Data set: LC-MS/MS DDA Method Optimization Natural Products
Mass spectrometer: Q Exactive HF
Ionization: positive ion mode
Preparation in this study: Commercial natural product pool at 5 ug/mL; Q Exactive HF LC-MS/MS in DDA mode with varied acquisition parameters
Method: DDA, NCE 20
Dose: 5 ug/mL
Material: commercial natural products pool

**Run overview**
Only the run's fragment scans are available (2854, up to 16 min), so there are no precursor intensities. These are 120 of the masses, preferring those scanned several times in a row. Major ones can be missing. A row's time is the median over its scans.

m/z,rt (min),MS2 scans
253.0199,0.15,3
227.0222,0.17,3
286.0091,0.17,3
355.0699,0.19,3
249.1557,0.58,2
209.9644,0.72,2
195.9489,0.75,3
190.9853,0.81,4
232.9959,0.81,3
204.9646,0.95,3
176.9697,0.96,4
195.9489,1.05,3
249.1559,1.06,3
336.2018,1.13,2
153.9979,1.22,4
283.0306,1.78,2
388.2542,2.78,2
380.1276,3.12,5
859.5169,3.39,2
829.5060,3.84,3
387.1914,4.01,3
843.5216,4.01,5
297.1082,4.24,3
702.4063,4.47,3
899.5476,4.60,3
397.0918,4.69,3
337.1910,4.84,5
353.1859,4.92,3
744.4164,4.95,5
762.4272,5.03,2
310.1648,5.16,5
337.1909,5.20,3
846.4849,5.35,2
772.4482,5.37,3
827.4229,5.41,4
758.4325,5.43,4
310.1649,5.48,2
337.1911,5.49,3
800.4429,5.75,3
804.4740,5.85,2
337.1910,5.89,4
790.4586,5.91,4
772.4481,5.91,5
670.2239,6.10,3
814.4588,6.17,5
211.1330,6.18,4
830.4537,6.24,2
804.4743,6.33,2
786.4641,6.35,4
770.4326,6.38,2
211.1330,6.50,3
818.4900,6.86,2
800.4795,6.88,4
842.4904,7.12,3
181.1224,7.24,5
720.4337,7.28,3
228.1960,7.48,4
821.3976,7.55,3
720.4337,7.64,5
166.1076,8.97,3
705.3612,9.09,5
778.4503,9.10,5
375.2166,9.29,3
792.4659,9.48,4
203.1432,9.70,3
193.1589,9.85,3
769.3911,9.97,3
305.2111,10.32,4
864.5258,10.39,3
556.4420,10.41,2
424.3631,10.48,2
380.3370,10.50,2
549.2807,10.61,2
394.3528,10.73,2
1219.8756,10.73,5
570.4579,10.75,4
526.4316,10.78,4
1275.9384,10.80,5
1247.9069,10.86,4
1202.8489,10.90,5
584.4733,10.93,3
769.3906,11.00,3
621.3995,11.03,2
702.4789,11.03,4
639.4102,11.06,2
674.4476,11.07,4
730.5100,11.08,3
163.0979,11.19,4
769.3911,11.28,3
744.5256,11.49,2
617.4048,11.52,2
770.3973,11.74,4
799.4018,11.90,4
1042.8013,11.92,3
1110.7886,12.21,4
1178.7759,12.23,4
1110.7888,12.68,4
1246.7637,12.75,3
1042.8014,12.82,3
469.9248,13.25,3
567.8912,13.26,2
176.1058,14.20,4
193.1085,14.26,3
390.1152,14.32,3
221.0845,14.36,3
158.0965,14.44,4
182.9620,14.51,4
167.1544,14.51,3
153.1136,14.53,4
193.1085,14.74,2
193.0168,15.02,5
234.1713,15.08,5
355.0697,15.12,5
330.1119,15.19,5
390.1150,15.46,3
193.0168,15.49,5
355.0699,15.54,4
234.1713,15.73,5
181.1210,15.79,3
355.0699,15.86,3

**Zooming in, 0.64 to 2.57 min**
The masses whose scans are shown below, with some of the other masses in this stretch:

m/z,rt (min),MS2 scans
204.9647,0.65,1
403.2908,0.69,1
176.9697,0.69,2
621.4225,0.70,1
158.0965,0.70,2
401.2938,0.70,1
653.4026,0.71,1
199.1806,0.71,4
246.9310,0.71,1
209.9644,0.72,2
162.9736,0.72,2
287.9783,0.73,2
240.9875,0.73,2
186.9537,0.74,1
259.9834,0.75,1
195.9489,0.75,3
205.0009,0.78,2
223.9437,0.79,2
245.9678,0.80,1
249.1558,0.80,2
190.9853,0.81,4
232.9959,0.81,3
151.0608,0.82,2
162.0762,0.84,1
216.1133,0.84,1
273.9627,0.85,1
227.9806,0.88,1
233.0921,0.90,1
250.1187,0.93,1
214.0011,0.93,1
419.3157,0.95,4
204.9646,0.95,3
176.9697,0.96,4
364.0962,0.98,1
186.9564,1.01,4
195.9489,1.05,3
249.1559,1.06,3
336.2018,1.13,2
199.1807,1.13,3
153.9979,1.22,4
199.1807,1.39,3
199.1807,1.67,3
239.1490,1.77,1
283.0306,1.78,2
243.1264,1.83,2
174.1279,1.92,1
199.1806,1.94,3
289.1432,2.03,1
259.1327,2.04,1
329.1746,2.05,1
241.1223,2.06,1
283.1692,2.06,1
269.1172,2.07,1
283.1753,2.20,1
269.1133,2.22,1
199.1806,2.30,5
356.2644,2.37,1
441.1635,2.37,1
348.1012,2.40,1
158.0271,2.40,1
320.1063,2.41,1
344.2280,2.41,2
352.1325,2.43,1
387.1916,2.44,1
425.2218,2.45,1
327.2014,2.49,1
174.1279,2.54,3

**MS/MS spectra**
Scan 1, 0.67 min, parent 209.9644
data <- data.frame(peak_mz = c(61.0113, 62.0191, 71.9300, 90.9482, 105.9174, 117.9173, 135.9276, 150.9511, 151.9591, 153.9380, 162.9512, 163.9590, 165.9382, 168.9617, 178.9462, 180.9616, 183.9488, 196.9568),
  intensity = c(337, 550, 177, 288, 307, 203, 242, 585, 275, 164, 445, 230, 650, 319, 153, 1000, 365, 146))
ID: Reads as inorganic or metal-containing ion.

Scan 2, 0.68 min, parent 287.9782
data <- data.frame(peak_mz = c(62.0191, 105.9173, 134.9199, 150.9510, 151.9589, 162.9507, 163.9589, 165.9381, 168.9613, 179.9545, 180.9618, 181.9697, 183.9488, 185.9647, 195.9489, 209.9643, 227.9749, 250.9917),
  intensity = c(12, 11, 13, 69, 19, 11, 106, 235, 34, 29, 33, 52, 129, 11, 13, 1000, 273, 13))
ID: Reads as inorganic or metal-containing ion.

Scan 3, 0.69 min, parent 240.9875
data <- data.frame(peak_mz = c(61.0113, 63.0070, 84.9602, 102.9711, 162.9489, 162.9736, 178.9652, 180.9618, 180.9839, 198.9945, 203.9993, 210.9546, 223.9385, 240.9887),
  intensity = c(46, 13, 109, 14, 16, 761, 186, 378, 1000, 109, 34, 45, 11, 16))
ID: Reads as inorganic or metal-containing ion.

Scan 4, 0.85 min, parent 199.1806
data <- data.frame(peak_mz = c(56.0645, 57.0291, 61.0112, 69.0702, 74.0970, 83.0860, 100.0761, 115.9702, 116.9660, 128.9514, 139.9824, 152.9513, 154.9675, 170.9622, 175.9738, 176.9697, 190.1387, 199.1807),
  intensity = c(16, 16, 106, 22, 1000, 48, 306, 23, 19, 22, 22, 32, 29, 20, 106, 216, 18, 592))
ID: Likely formula C11H22N2O ([M+H]+, ion C11H23N2O+). Likely class: Organic carbonic acids and derivatives. A better scan would help confirm this.
Peak assignments:
199.1807 C11H23N2O+ precursor
100.0761 C5H10NO+ (loss of C6H13N)
83.0860 C6H11+ (loss of C5H12N2O)
74.0970 C4H12N+ (loss of C7H11NO)
Possible structures for C11H22N2O [M+H]+ (probability):
16% 3-cyclohexyl-1,1-diethylurea, CCN(CC)C(=O)NC1CCCCC1
84% other

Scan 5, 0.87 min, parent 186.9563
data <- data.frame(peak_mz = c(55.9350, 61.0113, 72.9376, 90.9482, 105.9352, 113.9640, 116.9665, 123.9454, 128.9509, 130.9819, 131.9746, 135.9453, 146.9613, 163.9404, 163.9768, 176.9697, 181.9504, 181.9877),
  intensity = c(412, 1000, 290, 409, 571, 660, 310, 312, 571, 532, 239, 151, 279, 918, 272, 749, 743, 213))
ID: Reads as inorganic or metal-containing ion.

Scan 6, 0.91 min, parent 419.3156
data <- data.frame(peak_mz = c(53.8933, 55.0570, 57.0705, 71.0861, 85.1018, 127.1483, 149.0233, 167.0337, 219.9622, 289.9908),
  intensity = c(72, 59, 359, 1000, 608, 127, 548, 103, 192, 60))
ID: Likely formula C26H42O4 ([M+H]+, ion C26H43O4+).
Peak assignments:
167.0337 C8H7O4+
149.0233 C8H5O3+
127.1483 C9H19+
85.1018 C6H13+
71.0861 C5H11+
57.0705 C4H9+

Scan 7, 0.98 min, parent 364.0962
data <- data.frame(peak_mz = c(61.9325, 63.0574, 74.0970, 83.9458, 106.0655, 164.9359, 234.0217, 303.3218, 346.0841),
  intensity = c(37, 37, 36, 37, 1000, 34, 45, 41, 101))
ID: Likely formula C16H17N3O5S ([M+H]+, ion C16H18N3O5S+).
Peak assignments:
234.0217 C11H8NO3S+ (loss of C5H10N2O2)
106.0655 C7H8N+
Possible structures for C16H17N3O5S [M+H]+ (probability):
14% CC1=C(C(=O)O)N2C(=O)C(NC(=O)C(N)c3ccccc3)C2S(=O)C1
86% other

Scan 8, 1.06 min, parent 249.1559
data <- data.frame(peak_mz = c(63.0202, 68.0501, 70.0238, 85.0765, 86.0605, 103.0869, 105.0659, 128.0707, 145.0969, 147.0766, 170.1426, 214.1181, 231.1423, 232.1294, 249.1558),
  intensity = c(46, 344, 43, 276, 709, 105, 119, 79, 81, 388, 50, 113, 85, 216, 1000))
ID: Best structure, with high confidence: Negamycin, CN(CC(=O)O)NC(=O)CC(N)CC(O)CN (C9H20N4O4, [M+H]+). Likely class: Carboxylic acids and derivatives.
Peak assignments:
249.1558 C9H21N4O4+ precursor
232.1294 C9H18N3O4+ (loss of NH3)
214.1181 C9H16N3O3+ (loss of H2O + NH3)
147.0766 C5H11N2O3+ from *CC(=O)NN(C)CC(=O)O
145.0969 C6H13N2O2+ from *C(=O)CC(N)CC(O)CN
128.0707 C6H10NO2+ (loss of C3H11N3O2)
105.0659 C3H9N2O2+ (loss of C6H12N2O2)
103.0869 C4H11N2O+ from *C(N)CC(O)CN
86.0605 C4H8NO+ (loss of C5H13N3O3)
85.0765 C4H9N2+ (loss of C5H12N2O4)
68.0501 C4H6N+ (loss of C5H15N3O4)
Possible structures for C9H20N4O4 [M+H]+ (probability):
92% Negamycin, CN(CC(=O)O)NC(=O)CC(N)CC(O)CN
8% other

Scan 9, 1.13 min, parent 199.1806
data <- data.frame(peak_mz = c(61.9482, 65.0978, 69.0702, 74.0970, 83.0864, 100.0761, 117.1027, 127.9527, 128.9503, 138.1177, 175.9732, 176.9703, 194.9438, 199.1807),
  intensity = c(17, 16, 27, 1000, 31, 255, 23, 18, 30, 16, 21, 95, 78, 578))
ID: Likely formula C11H22N2O ([M+H]+, ion C11H23N2O+). Likely class: Organic carbonic acids and derivatives.
Peak assignments:
199.1807 C11H23N2O+ precursor
100.0761 C5H10NO+ (loss of C6H13N)
74.0970 C4H12N+ (loss of C7H11NO)
Possible structures for C11H22N2O [M+H]+ (probability):
20% 3-cyclohexyl-1,1-diethylurea, CCN(CC)C(=O)NC1CCCCC1
80% other

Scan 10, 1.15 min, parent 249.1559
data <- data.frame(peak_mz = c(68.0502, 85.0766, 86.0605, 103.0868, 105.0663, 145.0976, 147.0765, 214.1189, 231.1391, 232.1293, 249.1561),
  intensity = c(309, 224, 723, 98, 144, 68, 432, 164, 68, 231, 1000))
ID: Best structure, with high confidence: Negamycin, CN(CC(=O)O)NC(=O)CC(N)CC(O)CN (C9H20N4O4, [M+H]+). Likely class: Carboxylic acids and derivatives.
Peak assignments:
249.1561 C9H21N4O4+ precursor
232.1293 C9H18N3O4+ (loss of NH3)
214.1189 C9H16N3O3+ (loss of H2O + NH3)
147.0765 C5H11N2O3+ from *CC(=O)NN(C)CC(=O)O
145.0976 C6H13N2O2+ from *C(=O)CC(N)CC(O)CN
105.0663 C3H9N2O2+ (loss of C6H12N2O2)
103.0868 C4H11N2O+ from *C(N)CC(O)CN
86.0605 C4H8NO+ (loss of C5H13N3O3)
85.0766 C4H9N2+ (loss of C5H12N2O4)
68.0502 C4H6N+ (loss of C5H15N3O4)
Possible structures for C9H20N4O4 [M+H]+ (probability):
92% Negamycin, CN(CC(=O)O)NC(=O)CC(N)CC(O)CN
8% other

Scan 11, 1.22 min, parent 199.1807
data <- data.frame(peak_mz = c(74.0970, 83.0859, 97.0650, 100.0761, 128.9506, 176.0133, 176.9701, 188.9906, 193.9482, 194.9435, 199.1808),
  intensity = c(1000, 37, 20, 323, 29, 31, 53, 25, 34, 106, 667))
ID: Likely formula C11H22N2O ([M+H]+, ion C11H23N2O+). Likely class: Organic carbonic acids and derivatives.
Peak assignments:
199.1808 C11H23N2O+ precursor
100.0761 C5H10NO+ (loss of C6H13N)
74.0970 C4H12N+ (loss of C7H11NO)
Possible structures for C11H22N2O [M+H]+ (probability):
20% 3-cyclohexyl-1,1-diethylurea, CCN(CC)C(=O)NC1CCCCC1
80% other

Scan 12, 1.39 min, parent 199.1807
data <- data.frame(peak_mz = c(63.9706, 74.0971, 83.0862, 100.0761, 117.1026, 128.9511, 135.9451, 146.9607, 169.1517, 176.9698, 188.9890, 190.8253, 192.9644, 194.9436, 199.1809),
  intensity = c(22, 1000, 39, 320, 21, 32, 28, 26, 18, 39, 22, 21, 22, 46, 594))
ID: Likely formula C11H22N2O ([M+H]+, ion C11H23N2O+). Likely class: Organic carbonic acids and derivatives.
Peak assignments:
199.1809 C11H23N2O+ precursor
100.0761 C5H10NO+ (loss of C6H13N)
74.0971 C4H12N+ (loss of C7H11NO)
Possible structures for C11H22N2O [M+H]+ (probability):
20% 3-cyclohexyl-1,1-diethylurea, CCN(CC)C(=O)NC1CCCCC1
80% other

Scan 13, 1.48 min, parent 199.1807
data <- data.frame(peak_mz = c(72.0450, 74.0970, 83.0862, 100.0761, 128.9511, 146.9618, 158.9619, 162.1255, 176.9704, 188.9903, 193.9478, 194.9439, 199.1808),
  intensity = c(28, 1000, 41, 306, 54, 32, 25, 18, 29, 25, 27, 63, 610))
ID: Likely formula C11H22N2O ([M+H]+, ion C11H23N2O+). Likely class: Organic carbonic acids and derivatives.
Peak assignments:
199.1808 C11H23N2O+ precursor
100.0761 C5H10NO+ (loss of C6H13N)
83.0862 C6H11+ (loss of C5H12N2O)
74.0970 C4H12N+ (loss of C7H11NO)
Possible structures for C11H22N2O [M+H]+ (probability):
15% 3-cyclohexyl-1,1-diethylurea, CCN(CC)C(=O)NC1CCCCC1
85% other

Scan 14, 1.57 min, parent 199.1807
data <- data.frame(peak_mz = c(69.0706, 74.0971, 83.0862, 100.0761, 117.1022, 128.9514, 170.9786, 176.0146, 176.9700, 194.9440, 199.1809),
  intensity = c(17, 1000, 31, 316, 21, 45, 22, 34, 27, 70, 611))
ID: Likely formula C11H22N2O ([M+H]+, ion C11H23N2O+). Likely class: Organic carbonic acids and derivatives.
Peak assignments:
199.1809 C11H23N2O+ precursor
100.0761 C5H10NO+ (loss of C6H13N)
74.0971 C4H12N+ (loss of C7H11NO)
Possible structures for C11H22N2O [M+H]+ (probability):
20% 3-cyclohexyl-1,1-diethylurea, CCN(CC)C(=O)NC1CCCCC1
80% other

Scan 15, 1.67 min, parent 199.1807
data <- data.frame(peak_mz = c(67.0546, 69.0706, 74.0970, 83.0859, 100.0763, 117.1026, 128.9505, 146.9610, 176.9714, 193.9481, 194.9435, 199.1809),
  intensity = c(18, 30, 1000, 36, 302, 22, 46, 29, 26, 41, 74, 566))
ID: Likely formula C11H22N2O ([M+H]+, ion C11H23N2O+).
Peak assignments:
199.1809 C11H23N2O+ precursor
100.0763 C5H10NO+ (loss of C6H13N)
74.0970 C4H12N+ (loss of C7H11NO)
Possible structures for C11H22N2O [M+H]+ (probability):
20% 3-cyclohexyl-1,1-diethylurea, CCN(CC)C(=O)NC1CCCCC1
80% other

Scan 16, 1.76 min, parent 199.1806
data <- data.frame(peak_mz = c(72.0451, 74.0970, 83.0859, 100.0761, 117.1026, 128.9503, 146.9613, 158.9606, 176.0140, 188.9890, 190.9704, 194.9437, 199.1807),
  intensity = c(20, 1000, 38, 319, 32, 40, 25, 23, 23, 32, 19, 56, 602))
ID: Likely formula C11H22N2O ([M+H]+, ion C11H23N2O+). Likely class: Organic carbonic acids and derivatives.
Peak assignments:
199.1807 C11H23N2O+ precursor
100.0761 C5H10NO+ (loss of C6H13N)
74.0970 C4H12N+ (loss of C7H11NO)
Possible structures for C11H22N2O [M+H]+ (probability):
15% 3-cyclohexyl-1,1-diethylurea, CCN(CC)C(=O)NC1CCCCC1
85% other

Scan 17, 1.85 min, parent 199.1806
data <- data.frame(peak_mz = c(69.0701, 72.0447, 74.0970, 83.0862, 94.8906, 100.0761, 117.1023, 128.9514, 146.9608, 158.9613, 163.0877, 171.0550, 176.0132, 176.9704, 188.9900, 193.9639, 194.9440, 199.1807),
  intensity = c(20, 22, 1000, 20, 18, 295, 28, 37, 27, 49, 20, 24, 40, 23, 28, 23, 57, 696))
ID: Likely formula C11H22N2O ([M+H]+, ion C11H23N2O+). Likely class: Organic carbonic acids and derivatives.
Peak assignments:
199.1807 C11H23N2O+ precursor
100.0761 C5H10NO+ (loss of C6H13N)
74.0970 C4H12N+ (loss of C7H11NO)
Possible structures for C11H22N2O [M+H]+ (probability):
20% 3-cyclohexyl-1,1-diethylurea, CCN(CC)C(=O)NC1CCCCC1
80% other

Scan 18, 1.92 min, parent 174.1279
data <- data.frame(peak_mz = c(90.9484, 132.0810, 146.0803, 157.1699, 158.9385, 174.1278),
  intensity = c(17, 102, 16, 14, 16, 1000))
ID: Likely formula C12H15N ([M+H]+, ion C12H16N+).
Peak assignments:
174.1278 C12H16N+ precursor
132.0810 C9H10N+ (loss of C3H6)

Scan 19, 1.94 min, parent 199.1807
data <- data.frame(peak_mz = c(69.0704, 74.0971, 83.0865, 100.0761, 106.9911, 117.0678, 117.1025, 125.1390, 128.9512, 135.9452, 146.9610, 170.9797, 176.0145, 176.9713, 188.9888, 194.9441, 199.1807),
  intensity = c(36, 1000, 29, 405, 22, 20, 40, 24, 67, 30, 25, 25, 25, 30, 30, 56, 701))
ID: Likely formula C11H22N2O ([M+H]+, ion C11H23N2O+). Likely class: Organic carbonic acids and derivatives.
Peak assignments:
199.1807 C11H23N2O+ precursor
117.1025 C5H13N2O+ (loss of C6H10)
100.0761 C5H10NO+ (loss of C6H13N)
74.0971 C4H12N+ (loss of C7H11NO)
Possible structures for C11H22N2O [M+H]+ (probability):
45% 3-cyclohexyl-1,1-diethylurea, CCN(CC)C(=O)NC1CCCCC1
55% other

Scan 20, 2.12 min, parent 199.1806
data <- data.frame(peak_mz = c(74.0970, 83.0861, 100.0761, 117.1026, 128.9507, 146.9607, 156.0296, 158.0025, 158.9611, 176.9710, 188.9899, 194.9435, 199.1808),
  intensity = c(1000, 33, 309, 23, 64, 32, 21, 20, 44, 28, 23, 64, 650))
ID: Likely formula C11H22N2O ([M+H]+, ion C11H23N2O+). Likely class: Organic carbonic acids and derivatives.
Peak assignments:
199.1808 C11H23N2O+ precursor
100.0761 C5H10NO+ (loss of C6H13N)
74.0970 C4H12N+ (loss of C7H11NO)
Possible structures for C11H22N2O [M+H]+ (probability):
15% 3-cyclohexyl-1,1-diethylurea, CCN(CC)C(=O)NC1CCCCC1
85% other

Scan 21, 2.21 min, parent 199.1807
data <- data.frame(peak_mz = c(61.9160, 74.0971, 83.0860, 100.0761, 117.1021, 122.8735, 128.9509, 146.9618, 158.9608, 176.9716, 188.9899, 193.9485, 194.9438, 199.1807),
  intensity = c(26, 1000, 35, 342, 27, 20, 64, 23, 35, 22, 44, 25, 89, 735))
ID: Likely formula C11H22N2O ([M+H]+, ion C11H23N2O+). Likely class: Organic carbonic acids and derivatives.
Peak assignments:
199.1807 C11H23N2O+ precursor
100.0761 C5H10NO+ (loss of C6H13N)
74.0971 C4H12N+ (loss of C7H11NO)
Possible structures for C11H22N2O [M+H]+ (probability):
15% 3-cyclohexyl-1,1-diethylurea, CCN(CC)C(=O)NC1CCCCC1
85% other

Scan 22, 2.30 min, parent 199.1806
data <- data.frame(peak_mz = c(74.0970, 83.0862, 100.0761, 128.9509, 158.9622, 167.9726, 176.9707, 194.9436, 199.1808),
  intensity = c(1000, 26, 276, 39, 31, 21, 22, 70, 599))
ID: Likely formula C11H22N2O ([M+H]+, ion C11H23N2O+).
Peak assignments:
199.1808 C11H23N2O+ precursor
100.0761 C5H10NO+ (loss of C6H13N)
74.0970 C4H12N+ (loss of C7H11NO)
Possible structures for C11H22N2O [M+H]+ (probability):
20% 3-cyclohexyl-1,1-diethylurea, CCN(CC)C(=O)NC1CCCCC1
80% other

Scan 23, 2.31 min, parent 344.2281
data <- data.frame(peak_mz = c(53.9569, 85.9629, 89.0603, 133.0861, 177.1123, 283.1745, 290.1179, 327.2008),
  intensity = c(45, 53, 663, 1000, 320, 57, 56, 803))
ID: Best structure, with high confidence: heptaethylene glycol, OCCOCCOCCOCCOCCOCCOCCO (C14H30O8, [M+NH4]+).
Peak assignments:
327.2008 C14H31O8+ (loss of NH3)
283.1745 C12H27O7+ from *OCCOCCOCCOCCOCCOCCO
177.1123 C8H17O4+ from *CCOCCOCCOCCO
133.0861 C6H13O3+ from *CCOCCOCCO
89.0603 C4H9O2+ from *CCOCCO
Possible structures for C14H30O8 [M+NH4]+ (probability):
94% heptaethylene glycol, OCCOCCOCCOCCOCCOCCOCCO
6% other

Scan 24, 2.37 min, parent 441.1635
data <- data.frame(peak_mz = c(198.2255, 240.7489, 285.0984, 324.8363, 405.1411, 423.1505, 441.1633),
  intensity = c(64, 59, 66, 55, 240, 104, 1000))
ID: The ion is C21H26N2NaO7+. This ion alone may not settle the call.

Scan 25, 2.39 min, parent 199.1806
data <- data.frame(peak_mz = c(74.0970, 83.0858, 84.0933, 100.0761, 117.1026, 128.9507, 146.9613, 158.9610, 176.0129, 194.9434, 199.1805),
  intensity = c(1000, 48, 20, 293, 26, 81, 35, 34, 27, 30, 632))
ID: Likely formula C11H22N2O ([M+H]+, ion C11H23N2O+). Likely class: Organic carbonic acids and derivatives.
Peak assignments:
199.1805 C11H23N2O+ precursor
100.0761 C5H10NO+ (loss of C6H13N)
83.0858 C6H11+ (loss of C5H12N2O)
74.0970 C4H12N+ (loss of C7H11NO)
Possible structures for C11H22N2O [M+H]+ (probability):
15% 3-cyclohexyl-1,1-diethylurea, CCN(CC)C(=O)NC1CCCCC1
85% other

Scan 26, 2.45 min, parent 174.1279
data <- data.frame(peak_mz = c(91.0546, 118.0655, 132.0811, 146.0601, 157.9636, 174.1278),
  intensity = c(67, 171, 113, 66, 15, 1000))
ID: Likely formula C12H15N ([M+H]+, ion C12H16N+).
Peak assignments:
174.1278 C12H16N+ precursor
132.0811 C9H10N+ (loss of C3H6)
118.0655 C8H8N+ (loss of C4H8)
91.0546 C7H7+ (loss of C5H9N)
Possible structures for C12H15N [M+H]+ (probability):
36% 2,2,4-Trimethyl-1,2-dihydroquinoline, CC1=CC(C)(C)Nc2ccccc21
4% 2-(2-methylprop-1-enyl)-2,3-dihydro-1H-indole, CC(C)=CC1Cc2ccccc2N1
60% other

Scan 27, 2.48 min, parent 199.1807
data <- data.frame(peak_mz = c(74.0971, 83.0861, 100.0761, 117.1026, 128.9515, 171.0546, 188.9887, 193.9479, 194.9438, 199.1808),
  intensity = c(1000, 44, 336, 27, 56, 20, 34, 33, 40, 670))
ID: Likely formula C11H22N2O ([M+H]+, ion C11H23N2O+).
Peak assignments:
199.1808 C11H23N2O+ precursor
100.0761 C5H10NO+ (loss of C6H13N)
83.0861 C6H11+ (loss of C5H12N2O)
74.0971 C4H12N+ (loss of C7H11NO)
Possible structures for C11H22N2O [M+H]+ (probability):
20% 3-cyclohexyl-1,1-diethylurea, CCN(CC)C(=O)NC1CCCCC1
80% other

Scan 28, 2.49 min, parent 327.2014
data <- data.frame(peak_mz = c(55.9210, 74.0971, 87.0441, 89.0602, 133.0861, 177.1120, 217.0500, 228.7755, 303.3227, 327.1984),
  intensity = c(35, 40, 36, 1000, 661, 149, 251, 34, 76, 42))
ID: Comes out with scan 23, and the two masses fit one molecule, C14H30O8, as [M+NH4]+ there and [M+H]+ here. Best structure, with high confidence: heptaethylene glycol, OCCOCCOCCOCCOCCOCCOCCO (C14H30O8, [M+H]+). Likely class: Organooxygen compounds.
Peak assignments:
327.1984 C14H31O8+ precursor
177.1120 C8H17O4+ from *CCOCCOCCOCCO
133.0861 C6H13O3+ from *CCOCCOCCO
89.0602 C4H9O2+ from *CCOCCO
Possible structures for C14H30O8 [M+H]+ (probability):
95% heptaethylene glycol, OCCOCCOCCOCCOCCOCCOCCO
5% other

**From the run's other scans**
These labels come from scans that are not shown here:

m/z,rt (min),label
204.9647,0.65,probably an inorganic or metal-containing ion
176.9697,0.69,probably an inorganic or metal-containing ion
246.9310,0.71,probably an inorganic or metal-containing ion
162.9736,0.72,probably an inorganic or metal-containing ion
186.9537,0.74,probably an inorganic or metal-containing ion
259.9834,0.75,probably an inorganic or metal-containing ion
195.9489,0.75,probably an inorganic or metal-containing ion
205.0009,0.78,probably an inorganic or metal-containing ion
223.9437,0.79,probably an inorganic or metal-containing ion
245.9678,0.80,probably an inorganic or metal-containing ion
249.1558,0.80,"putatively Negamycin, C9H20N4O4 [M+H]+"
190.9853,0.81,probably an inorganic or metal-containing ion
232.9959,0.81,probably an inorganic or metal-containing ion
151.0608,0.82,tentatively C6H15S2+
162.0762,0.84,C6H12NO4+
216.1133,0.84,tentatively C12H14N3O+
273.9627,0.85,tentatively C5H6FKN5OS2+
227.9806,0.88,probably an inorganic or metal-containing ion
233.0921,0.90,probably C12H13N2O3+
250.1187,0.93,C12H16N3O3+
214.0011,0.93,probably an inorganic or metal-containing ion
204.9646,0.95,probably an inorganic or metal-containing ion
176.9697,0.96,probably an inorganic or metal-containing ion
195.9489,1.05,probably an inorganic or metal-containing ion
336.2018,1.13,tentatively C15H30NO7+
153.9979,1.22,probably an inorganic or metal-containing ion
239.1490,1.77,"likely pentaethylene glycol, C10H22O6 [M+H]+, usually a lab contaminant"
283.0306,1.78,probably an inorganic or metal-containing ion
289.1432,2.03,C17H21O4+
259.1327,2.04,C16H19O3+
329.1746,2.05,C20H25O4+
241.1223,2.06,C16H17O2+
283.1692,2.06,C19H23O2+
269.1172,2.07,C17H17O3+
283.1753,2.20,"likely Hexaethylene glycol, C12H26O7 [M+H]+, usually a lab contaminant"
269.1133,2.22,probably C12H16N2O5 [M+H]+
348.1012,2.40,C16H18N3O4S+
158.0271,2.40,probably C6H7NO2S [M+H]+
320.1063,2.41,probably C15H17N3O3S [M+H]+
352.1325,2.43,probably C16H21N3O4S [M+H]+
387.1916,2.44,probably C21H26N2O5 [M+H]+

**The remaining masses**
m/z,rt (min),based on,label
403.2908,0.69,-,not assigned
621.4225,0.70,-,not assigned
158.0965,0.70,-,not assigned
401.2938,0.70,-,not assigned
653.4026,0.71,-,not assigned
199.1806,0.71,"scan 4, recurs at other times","probably C11H22N2O [M+H]+ (perhaps background, or a peak's tail)"
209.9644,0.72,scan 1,probably an inorganic or metal-containing ion
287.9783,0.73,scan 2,probably an inorganic or metal-containing ion
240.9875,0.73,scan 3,probably an inorganic or metal-containing ion
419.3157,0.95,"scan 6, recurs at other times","probably C26H42O4 [M+H]+ (perhaps background, or a peak's tail)"
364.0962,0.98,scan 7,probably C16H17N3O5S [M+H]+
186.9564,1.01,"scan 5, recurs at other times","probably an inorganic or metal-containing ion (perhaps background, or a peak's tail)"
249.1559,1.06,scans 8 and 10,"Negamycin, C9H20N4O4 [M+H]+"
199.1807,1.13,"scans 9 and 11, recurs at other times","probably C11H22N2O [M+H]+ (perhaps background, or a peak's tail)"
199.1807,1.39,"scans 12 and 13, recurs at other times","probably C11H22N2O [M+H]+ (perhaps background, or a peak's tail)"
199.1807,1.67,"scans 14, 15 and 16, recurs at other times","probably C11H22N2O [M+H]+ (perhaps background, or a peak's tail)"
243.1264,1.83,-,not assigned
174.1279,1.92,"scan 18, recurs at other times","probably C12H15N [M+H]+ (perhaps background, or a peak's tail)"
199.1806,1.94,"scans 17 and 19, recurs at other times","probably C11H22N2O [M+H]+ (perhaps background, or a peak's tail)"
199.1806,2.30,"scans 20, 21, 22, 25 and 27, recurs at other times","probably C11H22N2O [M+H]+ (perhaps background, or a peak's tail)"
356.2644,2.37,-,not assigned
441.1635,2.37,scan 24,probably C21H26N2NaO7+
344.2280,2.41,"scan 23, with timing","probably [M+NH4]+ of the molecule that gives 327.2014 (heptaethylene glycol), usually a lab contaminant"
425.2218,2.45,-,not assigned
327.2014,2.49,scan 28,"heptaethylene glycol, C14H30O8 [M+H]+, usually a lab contaminant"
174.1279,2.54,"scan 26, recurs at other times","probably C12H15N [M+H]+ (perhaps background, or a peak's tail)"

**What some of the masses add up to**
- At 2.49 min, 2 masses probably come from one molecule, heptaethylene glycol (C14H30O8), usually a lab contaminant: 327.2014 [M+H]+ and 344.2280 [M+NH4]+.